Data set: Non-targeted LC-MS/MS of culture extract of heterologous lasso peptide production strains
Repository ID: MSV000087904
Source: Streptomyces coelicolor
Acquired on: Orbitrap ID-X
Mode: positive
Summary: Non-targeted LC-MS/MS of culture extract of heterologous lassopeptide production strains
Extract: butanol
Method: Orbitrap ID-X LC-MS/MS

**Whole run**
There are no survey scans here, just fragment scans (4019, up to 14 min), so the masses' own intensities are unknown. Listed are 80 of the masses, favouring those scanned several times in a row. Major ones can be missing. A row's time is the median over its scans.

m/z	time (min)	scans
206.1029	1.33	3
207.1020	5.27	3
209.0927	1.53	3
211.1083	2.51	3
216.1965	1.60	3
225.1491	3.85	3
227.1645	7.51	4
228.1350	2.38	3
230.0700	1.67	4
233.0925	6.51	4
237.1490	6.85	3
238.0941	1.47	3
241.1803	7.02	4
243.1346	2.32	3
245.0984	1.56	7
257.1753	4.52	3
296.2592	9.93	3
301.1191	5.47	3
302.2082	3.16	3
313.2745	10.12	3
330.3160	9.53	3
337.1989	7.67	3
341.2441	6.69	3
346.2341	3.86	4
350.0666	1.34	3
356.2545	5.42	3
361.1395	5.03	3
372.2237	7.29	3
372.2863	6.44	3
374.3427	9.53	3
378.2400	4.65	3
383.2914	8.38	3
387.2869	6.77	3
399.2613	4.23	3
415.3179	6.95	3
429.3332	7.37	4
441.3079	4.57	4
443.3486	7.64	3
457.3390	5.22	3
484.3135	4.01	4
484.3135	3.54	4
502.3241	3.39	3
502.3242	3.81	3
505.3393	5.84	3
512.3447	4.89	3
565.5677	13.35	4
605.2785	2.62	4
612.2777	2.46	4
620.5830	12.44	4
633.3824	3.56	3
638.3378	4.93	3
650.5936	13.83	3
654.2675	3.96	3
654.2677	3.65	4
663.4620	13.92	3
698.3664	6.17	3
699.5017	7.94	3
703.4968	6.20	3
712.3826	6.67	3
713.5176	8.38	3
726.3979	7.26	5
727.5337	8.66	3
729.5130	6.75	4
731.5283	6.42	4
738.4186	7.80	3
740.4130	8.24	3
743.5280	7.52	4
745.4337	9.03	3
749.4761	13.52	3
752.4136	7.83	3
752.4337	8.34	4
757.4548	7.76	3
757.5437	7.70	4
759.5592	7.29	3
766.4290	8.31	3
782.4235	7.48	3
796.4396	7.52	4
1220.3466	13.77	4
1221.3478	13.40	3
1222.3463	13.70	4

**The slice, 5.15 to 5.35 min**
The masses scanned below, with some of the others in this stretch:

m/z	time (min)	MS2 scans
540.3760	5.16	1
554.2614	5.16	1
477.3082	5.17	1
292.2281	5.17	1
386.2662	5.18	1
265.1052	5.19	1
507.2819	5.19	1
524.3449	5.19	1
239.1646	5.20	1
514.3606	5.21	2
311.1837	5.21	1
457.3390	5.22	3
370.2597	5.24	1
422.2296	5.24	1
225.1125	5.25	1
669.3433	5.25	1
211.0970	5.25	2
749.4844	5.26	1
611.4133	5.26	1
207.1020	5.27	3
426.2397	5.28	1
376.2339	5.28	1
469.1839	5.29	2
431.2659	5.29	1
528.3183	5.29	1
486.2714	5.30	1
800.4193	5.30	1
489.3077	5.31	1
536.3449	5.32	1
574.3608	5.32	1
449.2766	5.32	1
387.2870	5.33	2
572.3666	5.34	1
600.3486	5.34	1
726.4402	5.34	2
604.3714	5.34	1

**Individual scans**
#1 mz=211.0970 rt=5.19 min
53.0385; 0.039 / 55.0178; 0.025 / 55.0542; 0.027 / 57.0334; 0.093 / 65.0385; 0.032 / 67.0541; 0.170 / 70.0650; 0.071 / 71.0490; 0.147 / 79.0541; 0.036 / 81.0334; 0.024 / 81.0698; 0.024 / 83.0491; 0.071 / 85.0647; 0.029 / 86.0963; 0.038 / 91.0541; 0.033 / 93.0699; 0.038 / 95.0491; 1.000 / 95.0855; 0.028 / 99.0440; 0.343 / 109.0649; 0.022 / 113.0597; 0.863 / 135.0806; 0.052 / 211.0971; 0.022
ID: Ion formula C11H15O4+; adduct and structure open. (p = 0.99).
Assigned peaks: 57.0334 C3H5O+; 67.0541 C5H7+; 71.0490 C4H7O+; 83.0491 C5H7O+; 95.0491 C6H7O+; 99.0440 C5H7O2+; 113.0597 C6H9O2+ (loss of C5H6O2); 135.0806 C9H11O+ (loss of C2H4O3); 211.0971 C11H15O4+ precursor

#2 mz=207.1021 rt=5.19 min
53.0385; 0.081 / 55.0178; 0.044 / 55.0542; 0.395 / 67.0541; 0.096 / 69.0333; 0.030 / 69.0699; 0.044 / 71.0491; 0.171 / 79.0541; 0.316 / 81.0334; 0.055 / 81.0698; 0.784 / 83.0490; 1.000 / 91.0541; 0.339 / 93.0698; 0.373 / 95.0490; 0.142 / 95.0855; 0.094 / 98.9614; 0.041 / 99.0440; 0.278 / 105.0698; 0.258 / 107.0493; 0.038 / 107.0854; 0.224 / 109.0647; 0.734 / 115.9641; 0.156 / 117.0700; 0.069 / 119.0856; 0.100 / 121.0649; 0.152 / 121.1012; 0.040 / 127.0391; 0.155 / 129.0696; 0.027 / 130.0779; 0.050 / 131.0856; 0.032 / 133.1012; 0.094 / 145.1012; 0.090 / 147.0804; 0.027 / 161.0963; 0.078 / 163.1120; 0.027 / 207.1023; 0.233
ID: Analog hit: Jasmonic acid | CCC=CCC1C(=O)CCC1CC(=O)O | [M+H]+ | delta -4.0313 | -H4. Formula C12H14O3, [M+H]+. The scaffold is a hypothesis.
Assigned peaks: 53.0385 C4H5+; 55.0178 C3H3O+; 55.0542 C4H7+; 67.0541 C5H7+; 69.0333 C4H5O+; 69.0699 C5H9+; 71.0491 C4H7O+; 79.0541 C6H7+; 81.0334 C5H5O+; 81.0698 C6H9+; 83.0490 C5H7O+; 91.0541 C7H7+; 93.0698 C7H9+; 95.0490 C6H7O+; 95.0855 C7H11+; 99.0440 C5H7O2+; 105.0698 C8H9+; 107.0493 C7H7O+; 107.0854 C8H11+; 109.0647 C7H9O+ (loss of C5H6O2); 117.0700 C9H9+ (loss of C3H6O3); 119.0856 C9H11+ (loss of C3H4O3); 121.1012 C9H13+ (loss of C3H2O3); 129.0696 C10H9+ (loss of C2H6O3); 131.0856 C10H11+ (loss of C2H4O3); 133.1012 C10H13+ (loss of C2H2O3); 147.0804 C10H11O+ (loss of C2H4O2); 207.1023 C12H15O3+ precursor

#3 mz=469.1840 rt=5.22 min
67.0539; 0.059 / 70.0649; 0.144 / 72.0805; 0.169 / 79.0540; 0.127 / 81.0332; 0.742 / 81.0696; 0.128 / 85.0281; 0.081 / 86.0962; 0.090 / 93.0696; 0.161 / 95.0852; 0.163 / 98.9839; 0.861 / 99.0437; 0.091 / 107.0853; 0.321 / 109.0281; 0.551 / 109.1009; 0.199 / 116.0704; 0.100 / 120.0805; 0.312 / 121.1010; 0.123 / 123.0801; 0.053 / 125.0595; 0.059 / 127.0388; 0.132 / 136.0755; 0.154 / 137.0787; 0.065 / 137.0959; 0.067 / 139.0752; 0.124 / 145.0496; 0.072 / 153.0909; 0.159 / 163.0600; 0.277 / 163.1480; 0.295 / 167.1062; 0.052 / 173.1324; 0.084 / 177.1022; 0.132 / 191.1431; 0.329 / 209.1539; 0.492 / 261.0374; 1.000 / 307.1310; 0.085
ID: Small ions: 173.1324 C13H17+, 163.1480 C12H19+, 145.0496 C6H9O4+, 137.0959 C9H13O+, 136.0755 C8H10NO+, 127.0388 C6H7O3+, 121.1010 C9H13+, 120.0805 C8H10N+, 116.0704 C5H10NO2+, 109.1009 C8H13+, 107.0853 C8H11+, 95.0852 C7H11+, 93.0696 C7H9+, 86.0962 C5H12N+, 85.0281 C4H5O2+, 81.0696 C6H9+, 79.0540 C6H7+, 72.0805 C4H10N+, 70.0649 C4H8N+, 67.0539 C5H7+. Often a marker: 136.0755 (tyrosine immonium), 120.0805 (phenylalanine immonium); isomers are possible.

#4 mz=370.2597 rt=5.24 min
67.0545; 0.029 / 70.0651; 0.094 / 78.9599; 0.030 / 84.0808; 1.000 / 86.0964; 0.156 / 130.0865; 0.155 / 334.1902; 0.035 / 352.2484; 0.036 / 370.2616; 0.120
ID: Ion formula C20H36NO5+; adduct and structure open. (p = 0.98).
Assigned peaks: 70.0651 C4H8N+; 84.0808 C5H10N+; 86.0964 C5H12N+; 130.0865 C6H12NO2+; 370.2616 C20H36NO5+ precursor

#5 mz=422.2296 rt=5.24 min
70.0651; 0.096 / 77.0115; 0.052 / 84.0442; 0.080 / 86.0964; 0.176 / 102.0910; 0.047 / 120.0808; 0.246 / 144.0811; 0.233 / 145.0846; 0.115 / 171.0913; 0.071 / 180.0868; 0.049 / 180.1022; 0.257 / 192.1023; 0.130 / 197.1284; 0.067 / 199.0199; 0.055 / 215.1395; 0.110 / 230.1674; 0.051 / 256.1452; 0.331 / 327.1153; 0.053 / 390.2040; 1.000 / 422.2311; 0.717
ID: Formula candidates: C21H32N3O6+, score 0.55. The first would be C21H31N3O6 as [M+H]+. Assuming C21H32N3O6+: fragment formulas: 390.2040 C20H28N3O5+, 256.1452 C15H18N3O+, 215.1395 C10H19N2O3+, 197.1284 C10H17N2O2+, 192.1023 C11H14NO2+, 180.1022 C10H14NO2+, 180.0868 C6H14NO5+, 171.0913 C11H11N2+, 144.0811 C10H10N+, 120.0808 C8H10N+, 102.0910 C5H12NO+, 86.0964 C5H12N+, 84.0442 C4H6NO+, 70.0651 C4H8N+. Mass differences fit CH4O to 390.2040.

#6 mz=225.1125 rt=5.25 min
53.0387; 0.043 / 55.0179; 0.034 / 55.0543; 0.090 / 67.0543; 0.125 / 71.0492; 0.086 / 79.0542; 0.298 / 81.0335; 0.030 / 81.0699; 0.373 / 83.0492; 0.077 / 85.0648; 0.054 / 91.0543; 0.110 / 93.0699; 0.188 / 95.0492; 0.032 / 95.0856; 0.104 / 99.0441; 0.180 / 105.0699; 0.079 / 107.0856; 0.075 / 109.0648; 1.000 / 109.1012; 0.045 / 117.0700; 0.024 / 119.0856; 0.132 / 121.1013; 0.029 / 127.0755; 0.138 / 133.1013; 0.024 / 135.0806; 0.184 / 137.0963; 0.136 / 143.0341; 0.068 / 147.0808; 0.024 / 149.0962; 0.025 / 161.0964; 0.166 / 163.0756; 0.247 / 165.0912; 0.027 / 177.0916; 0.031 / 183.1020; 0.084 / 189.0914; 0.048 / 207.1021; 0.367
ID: C12H17O4+; most likely C12H16O4 as [M+H]+. No structure assigned. (p = 0.85).
Assigned peaks: 53.0387 C4H5+; 55.0543 C4H7+; 67.0543 C5H7+; 71.0492 C4H7O+; 79.0542 C6H7+; 81.0699 C6H9+; 83.0492 C5H7O+; 85.0648 C5H9O+; 91.0543 C7H7+; 93.0699 C7H9+; 95.0856 C7H11+; 99.0441 C5H7O2+; 105.0699 C8H9+; 107.0856 C8H11+; 109.0648 C7H9O+; 109.1012 C8H13+; 119.0856 C9H11+; 127.0755 C7H11O2+ (loss of C5H6O2); 135.0806 C9H11O+ (loss of C3H6O3); 137.0963 C9H13O+ (loss of C3H4O3); 143.0341 C6H7O4+ (loss of C6H10); 161.0964 C11H13O+ (loss of CH2O2 + H2O); 163.0756 C10H11O2+ (loss of C2H6O2); 183.1020 C10H15O3+ (loss of C2H2O); 189.0914 C12H13O2+ (loss of 2 H2O); 207.1021 C12H15O3+ (loss of H2O)

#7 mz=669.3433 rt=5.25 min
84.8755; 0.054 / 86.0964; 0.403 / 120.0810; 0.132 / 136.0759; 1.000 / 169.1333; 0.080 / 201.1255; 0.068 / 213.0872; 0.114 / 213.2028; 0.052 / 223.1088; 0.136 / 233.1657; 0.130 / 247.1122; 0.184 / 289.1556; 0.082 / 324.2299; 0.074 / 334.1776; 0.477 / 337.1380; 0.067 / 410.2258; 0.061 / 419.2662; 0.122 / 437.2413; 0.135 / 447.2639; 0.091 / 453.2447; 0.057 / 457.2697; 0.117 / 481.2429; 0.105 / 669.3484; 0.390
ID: Small ions: 136.0759 C8H10NO+, 120.0810 C8H10N+, 86.0964 C5H12N+. Often a marker: 136.0759 (tyrosine immonium), 86.0964 (leucine or isoleucine immonium); isomers are possible.

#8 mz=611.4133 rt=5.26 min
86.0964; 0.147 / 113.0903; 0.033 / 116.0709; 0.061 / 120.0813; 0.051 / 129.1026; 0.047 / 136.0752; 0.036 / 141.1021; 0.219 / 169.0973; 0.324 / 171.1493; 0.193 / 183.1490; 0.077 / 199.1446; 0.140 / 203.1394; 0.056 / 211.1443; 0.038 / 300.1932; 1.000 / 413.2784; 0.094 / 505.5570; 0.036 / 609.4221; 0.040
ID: C30H55N6O7+; most likely C30H54N6O7 as [M+H]+. No structure assigned. A better scan would help confirm this. (p = 0.90).
Assigned peaks: 86.0964 C5H12N+; 116.0709 C5H10NO2+; 120.0813 C8H10N+; 129.1026 C6H13N2O+; 141.1021 C7H13N2O+; 169.0973 C8H13N2O2+; 171.1493 C9H19N2O+; 183.1490 C10H19N2O+; 199.1446 C10H19N2O2+; 203.1394 C9H19N2O3+

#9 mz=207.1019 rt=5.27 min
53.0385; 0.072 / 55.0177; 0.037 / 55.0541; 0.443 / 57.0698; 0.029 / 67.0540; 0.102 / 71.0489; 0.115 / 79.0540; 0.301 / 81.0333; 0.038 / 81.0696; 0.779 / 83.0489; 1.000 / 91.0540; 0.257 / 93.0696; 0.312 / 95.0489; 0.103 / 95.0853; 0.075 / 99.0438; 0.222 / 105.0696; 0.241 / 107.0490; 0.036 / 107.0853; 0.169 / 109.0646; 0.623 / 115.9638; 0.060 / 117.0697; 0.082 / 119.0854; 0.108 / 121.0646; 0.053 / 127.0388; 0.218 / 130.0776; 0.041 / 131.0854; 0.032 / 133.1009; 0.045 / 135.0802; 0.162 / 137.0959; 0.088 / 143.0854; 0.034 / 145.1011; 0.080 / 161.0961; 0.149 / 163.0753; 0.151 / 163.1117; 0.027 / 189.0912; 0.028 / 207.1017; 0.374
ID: Appears at about the same time as scan 6, and together they fit one molecule, C12H16O4, as [M+H]+ there and [M+H-H2O]+ here. That would make the ion C12H15O3+.
Assigned peaks: 53.0385 C4H5+; 55.0541 C4H7+; 67.0540 C5H7+; 71.0489 C4H7O+; 79.0540 C6H7+; 81.0696 C6H9+; 83.0489 C5H7O+; 91.0540 C7H7+; 93.0696 C7H9+; 95.0489 C6H7O+; 95.0853 C7H11+; 99.0438 C5H7O2+; 105.0696 C8H9+; 107.0853 C8H11+; 109.0646 C7H9O+ (loss of C5H6O2); 117.0697 C9H9+ (loss of C3H6O3); 119.0854 C9H11+ (loss of C3H4O3); 121.0646 C8H9O+ (loss of C4H6O2); 127.0388 C6H7O3+ (loss of C6H8); 133.1009 C10H13+ (loss of C2H2O3); 135.0802 C9H11O+ (loss of C3H4O2); 137.0959 C9H13O+ (loss of C3H2O2); 145.1011 C11H13+ (loss of CH2O3); 161.0961 C11H13O+ (loss of CH2O2); 163.0753 C10H11O2+ (loss of C2H4O); 207.1017 C12H15O3+ precursor

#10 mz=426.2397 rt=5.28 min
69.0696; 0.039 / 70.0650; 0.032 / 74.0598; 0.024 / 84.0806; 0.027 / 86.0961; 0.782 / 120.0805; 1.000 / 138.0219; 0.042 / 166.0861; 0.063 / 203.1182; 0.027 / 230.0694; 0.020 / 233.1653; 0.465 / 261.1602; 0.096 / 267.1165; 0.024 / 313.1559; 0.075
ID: C24H32N3O4+; most likely C24H31N3O4 as [M+H]+. No structure assigned. (p = 0.98). Class: Polypeptides.
Assigned peaks: 86.0961 C5H12N+; 120.0805 C8H10N+; 166.0861 C9H12NO2+; 233.1653 C14H21N2O+; 261.1602 C15H21N2O2+; 313.1559 C18H21N2O3+
Chance of each structure for C24H31N3O4 [M+H]+: Phe-Leu-Phe, CC(C)CC(NC(=O)C(N)Cc1ccccc1)C(=O)NC(Cc1ccccc1)C(=O)O, p=25%; Leu-Phe-Phe, CC(C)CC(N)C(=O)NC(Cc1ccccc1)C(=O)NC(Cc1ccccc1)C(=O)O, p=14%; Phe-Phe-Leu, CC(C)CC(NC(=O)C(Cc1ccccc1)NC(=O)C(N)Cc1ccccc1)C(=O)O, p=4%; Phe-Ile-Phe, CCC(C)C(NC(=O)C(N)Cc1ccccc1)C(=O)NC(Cc1ccccc1)C(=O)O, p=3%; something else, p=54%

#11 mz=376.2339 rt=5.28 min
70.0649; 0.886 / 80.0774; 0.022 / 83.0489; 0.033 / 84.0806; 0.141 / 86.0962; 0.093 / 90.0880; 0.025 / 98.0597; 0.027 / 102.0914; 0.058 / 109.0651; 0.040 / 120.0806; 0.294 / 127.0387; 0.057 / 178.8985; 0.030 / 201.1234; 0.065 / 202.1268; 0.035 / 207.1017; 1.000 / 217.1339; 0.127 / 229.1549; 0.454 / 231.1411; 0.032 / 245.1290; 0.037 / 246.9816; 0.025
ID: Small ions: 120.0806 C8H10N+, 102.0914 C5H12NO+, 86.0962 C5H12N+, 84.0806 C5H10N+, 70.0649 C4H8N+. Often a marker: 120.0806 (phenylalanine immonium), 70.0649 (proline immonium); isomers are possible.

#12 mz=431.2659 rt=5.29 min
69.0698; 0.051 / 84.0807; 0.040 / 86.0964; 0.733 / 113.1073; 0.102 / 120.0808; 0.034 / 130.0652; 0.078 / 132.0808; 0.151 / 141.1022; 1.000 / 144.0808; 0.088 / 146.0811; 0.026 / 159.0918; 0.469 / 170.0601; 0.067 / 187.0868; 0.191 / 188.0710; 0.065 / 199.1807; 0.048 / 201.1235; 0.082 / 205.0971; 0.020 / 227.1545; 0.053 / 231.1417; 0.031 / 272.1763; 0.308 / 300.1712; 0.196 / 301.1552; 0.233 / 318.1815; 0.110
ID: C23H35N4O4+; most likely C23H34N4O4 as [M+H]+. No structure assigned. (p = 1.00).
Assigned peaks: 69.0698 C5H9+; 84.0807 C5H10N+; 86.0964 C5H12N+; 113.1073 C6H13N2+; 130.0652 C9H8N+; 132.0808 C9H10N+; 141.1022 C7H13N2O+; 144.0808 C10H10N+; 159.0918 C10H11N2+; 170.0601 C11H8NO+; 187.0868 C11H11N2O+; 188.0710 C11H10NO2+; 199.1807 C11H23N2O+; 201.1235 C9H17N2O3+; 227.1545 C15H19N2+; 272.1763 C16H22N3O+; 300.1712 C17H22N3O2+; 301.1552 C17H21N2O3+; 318.1815 C17H24N3O3+
Chance of each structure for C23H34N4O4 [M+H]+: CCC(C)C(N)C(=O)NC(Cc1c[nH]c2ccccc12)C(=O)NC(C(=O)O)C(C)CC, p=6%; CCC(C)C(NC(=O)C(Cc1c[nH]c2ccccc12)NC(=O)C(N)CC(C)C)C(=O)O, p=4%; something else, p=90%

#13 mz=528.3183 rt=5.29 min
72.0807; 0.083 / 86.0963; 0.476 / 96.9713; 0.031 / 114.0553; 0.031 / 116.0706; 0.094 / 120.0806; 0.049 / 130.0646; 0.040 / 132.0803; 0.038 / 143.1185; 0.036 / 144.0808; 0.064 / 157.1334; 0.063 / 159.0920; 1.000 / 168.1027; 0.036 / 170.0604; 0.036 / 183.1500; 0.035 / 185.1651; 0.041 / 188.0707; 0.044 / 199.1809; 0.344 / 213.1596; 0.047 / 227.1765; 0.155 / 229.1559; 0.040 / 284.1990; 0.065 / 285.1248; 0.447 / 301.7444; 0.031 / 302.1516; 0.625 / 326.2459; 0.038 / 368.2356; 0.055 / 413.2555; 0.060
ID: C28H42N5O5+; most likely C28H41N5O5 as [M+H]+. No structure assigned. (p = 0.94).
Assigned peaks: 72.0807 C4H10N+; 86.0963 C5H12N+; 116.0706 C5H10NO2+; 120.0806 C8H10N+; 144.0808 C10H10N+; 157.1334 C8H17N2O+; 159.0920 C10H11N2+; 185.1651 C10H21N2O+; 188.0707 C11H10NO2+; 199.1809 C11H23N2O+; 213.1596 C11H21N2O2+; 227.1765 C12H23N2O2+; 302.1516 C18H22O4+•; 413.2555 C23H33N4O3+

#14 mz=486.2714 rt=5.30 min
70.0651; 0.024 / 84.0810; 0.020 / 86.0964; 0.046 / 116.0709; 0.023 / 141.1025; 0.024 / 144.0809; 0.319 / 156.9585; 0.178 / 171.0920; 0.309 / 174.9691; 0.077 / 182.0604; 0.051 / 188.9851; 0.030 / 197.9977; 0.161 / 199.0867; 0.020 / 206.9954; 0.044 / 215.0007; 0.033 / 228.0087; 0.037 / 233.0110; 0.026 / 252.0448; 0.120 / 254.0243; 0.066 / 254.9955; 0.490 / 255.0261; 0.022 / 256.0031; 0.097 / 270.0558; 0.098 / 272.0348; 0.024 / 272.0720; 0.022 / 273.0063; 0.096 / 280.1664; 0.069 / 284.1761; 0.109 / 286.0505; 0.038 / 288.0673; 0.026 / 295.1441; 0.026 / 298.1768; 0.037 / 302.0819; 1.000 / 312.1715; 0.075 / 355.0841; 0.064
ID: Small ions: 171.0920 C11H11N2+, 144.0809 C10H10N+.

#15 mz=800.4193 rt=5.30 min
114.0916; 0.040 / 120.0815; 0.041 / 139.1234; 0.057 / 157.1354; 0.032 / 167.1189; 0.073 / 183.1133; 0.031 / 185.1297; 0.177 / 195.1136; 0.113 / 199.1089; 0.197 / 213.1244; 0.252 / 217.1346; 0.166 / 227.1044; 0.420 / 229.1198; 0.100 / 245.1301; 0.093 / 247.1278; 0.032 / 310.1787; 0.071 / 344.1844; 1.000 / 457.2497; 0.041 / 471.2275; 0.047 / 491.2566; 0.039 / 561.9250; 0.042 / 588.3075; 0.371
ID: C39H58N7O11+; most likely C39H57N7O11 as [M+H]+. No structure assigned. (p = 0.87). Class: Carboxylic acids and derivatives.
Assigned peaks: 114.0916 C6H12NO+; 120.0815 C8H10N+; 139.1234 C8H15N2+; 167.1189 C9H15N2O+; 195.1136 C10H15N2O2+; 213.1244 C10H17N2O3+; 217.1346 C13H17N2O+; 227.1044 C11H11N6+; 229.1198 C11H13N6+; 471.2275 C29H31N2O4+; 588.3075 C34H42N3O6+

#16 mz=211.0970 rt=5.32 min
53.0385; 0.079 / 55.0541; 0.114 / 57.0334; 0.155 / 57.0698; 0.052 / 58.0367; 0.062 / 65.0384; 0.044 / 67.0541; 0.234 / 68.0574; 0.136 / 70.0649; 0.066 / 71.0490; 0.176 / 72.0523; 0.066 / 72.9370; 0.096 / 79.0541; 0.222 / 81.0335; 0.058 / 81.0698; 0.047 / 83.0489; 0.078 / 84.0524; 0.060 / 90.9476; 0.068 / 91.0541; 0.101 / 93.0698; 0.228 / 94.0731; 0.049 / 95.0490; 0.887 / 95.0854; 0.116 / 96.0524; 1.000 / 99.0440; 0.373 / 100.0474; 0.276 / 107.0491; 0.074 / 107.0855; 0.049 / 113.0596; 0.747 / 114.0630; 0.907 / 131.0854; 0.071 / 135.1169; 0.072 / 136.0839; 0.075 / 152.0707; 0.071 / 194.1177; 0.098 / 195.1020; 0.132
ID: Ion formula C11H15O4+; adduct and structure open. (p = 0.93).
Assigned peaks: 53.0385 C4H5+; 55.0541 C4H7+; 57.0334 C3H5O+; 57.0698 C4H9+; 65.0384 C5H5+; 67.0541 C5H7+; 71.0490 C4H7O+; 79.0541 C6H7+; 81.0335 C5H5O+; 81.0698 C6H9+; 83.0489 C5H7O+; 91.0541 C7H7+; 93.0698 C7H9+; 95.0490 C6H7O+; 95.0854 C7H11+; 99.0440 C5H7O2+; 107.0491 C7H7O+; 107.0855 C8H11+; 113.0596 C6H9O2+ (loss of C5H6O2); 131.0854 C10H11+ (loss of CH4O4)

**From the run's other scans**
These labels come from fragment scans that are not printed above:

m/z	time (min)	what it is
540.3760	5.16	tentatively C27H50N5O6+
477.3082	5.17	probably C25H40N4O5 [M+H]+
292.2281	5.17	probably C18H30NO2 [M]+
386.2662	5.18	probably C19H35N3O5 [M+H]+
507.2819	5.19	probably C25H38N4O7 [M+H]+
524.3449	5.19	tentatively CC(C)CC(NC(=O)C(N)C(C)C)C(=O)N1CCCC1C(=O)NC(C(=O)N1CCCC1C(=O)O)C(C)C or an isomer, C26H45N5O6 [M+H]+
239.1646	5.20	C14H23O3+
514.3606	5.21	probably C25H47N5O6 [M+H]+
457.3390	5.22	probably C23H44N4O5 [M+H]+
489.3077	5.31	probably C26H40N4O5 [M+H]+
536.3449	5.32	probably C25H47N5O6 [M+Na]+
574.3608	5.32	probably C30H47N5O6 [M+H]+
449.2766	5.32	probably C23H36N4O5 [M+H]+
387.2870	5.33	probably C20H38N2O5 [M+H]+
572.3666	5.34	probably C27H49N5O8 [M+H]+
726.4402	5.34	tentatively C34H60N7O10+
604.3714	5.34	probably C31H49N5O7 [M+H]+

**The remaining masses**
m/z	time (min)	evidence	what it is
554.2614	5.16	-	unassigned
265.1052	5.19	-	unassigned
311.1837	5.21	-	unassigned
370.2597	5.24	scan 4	C20H36NO5+
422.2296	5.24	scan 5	unassigned
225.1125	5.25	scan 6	probably C12H16O4 [M+H]+
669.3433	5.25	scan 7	unassigned
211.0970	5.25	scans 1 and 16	C11H15O4+
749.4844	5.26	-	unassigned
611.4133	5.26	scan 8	probably C30H54N6O7 [M+H]+
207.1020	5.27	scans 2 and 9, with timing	probably [M+H-H2O]+ of the molecule that gives 225.1125 (C12H16O4)
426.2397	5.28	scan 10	probably C24H31N3O4 [M+H]+
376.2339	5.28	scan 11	unassigned
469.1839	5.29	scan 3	unassigned
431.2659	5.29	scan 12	probably C23H34N4O4 [M+H]+
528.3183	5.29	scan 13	probably C28H41N5O5 [M+H]+
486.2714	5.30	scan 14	unassigned
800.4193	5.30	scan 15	probably C39H57N7O11 [M+H]+
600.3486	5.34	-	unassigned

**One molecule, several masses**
- At 5.25 min, 2 masses probably come from one molecule, C12H16O4: 225.1125 [M+H]+ and 207.1020 [M+H-H2O]+.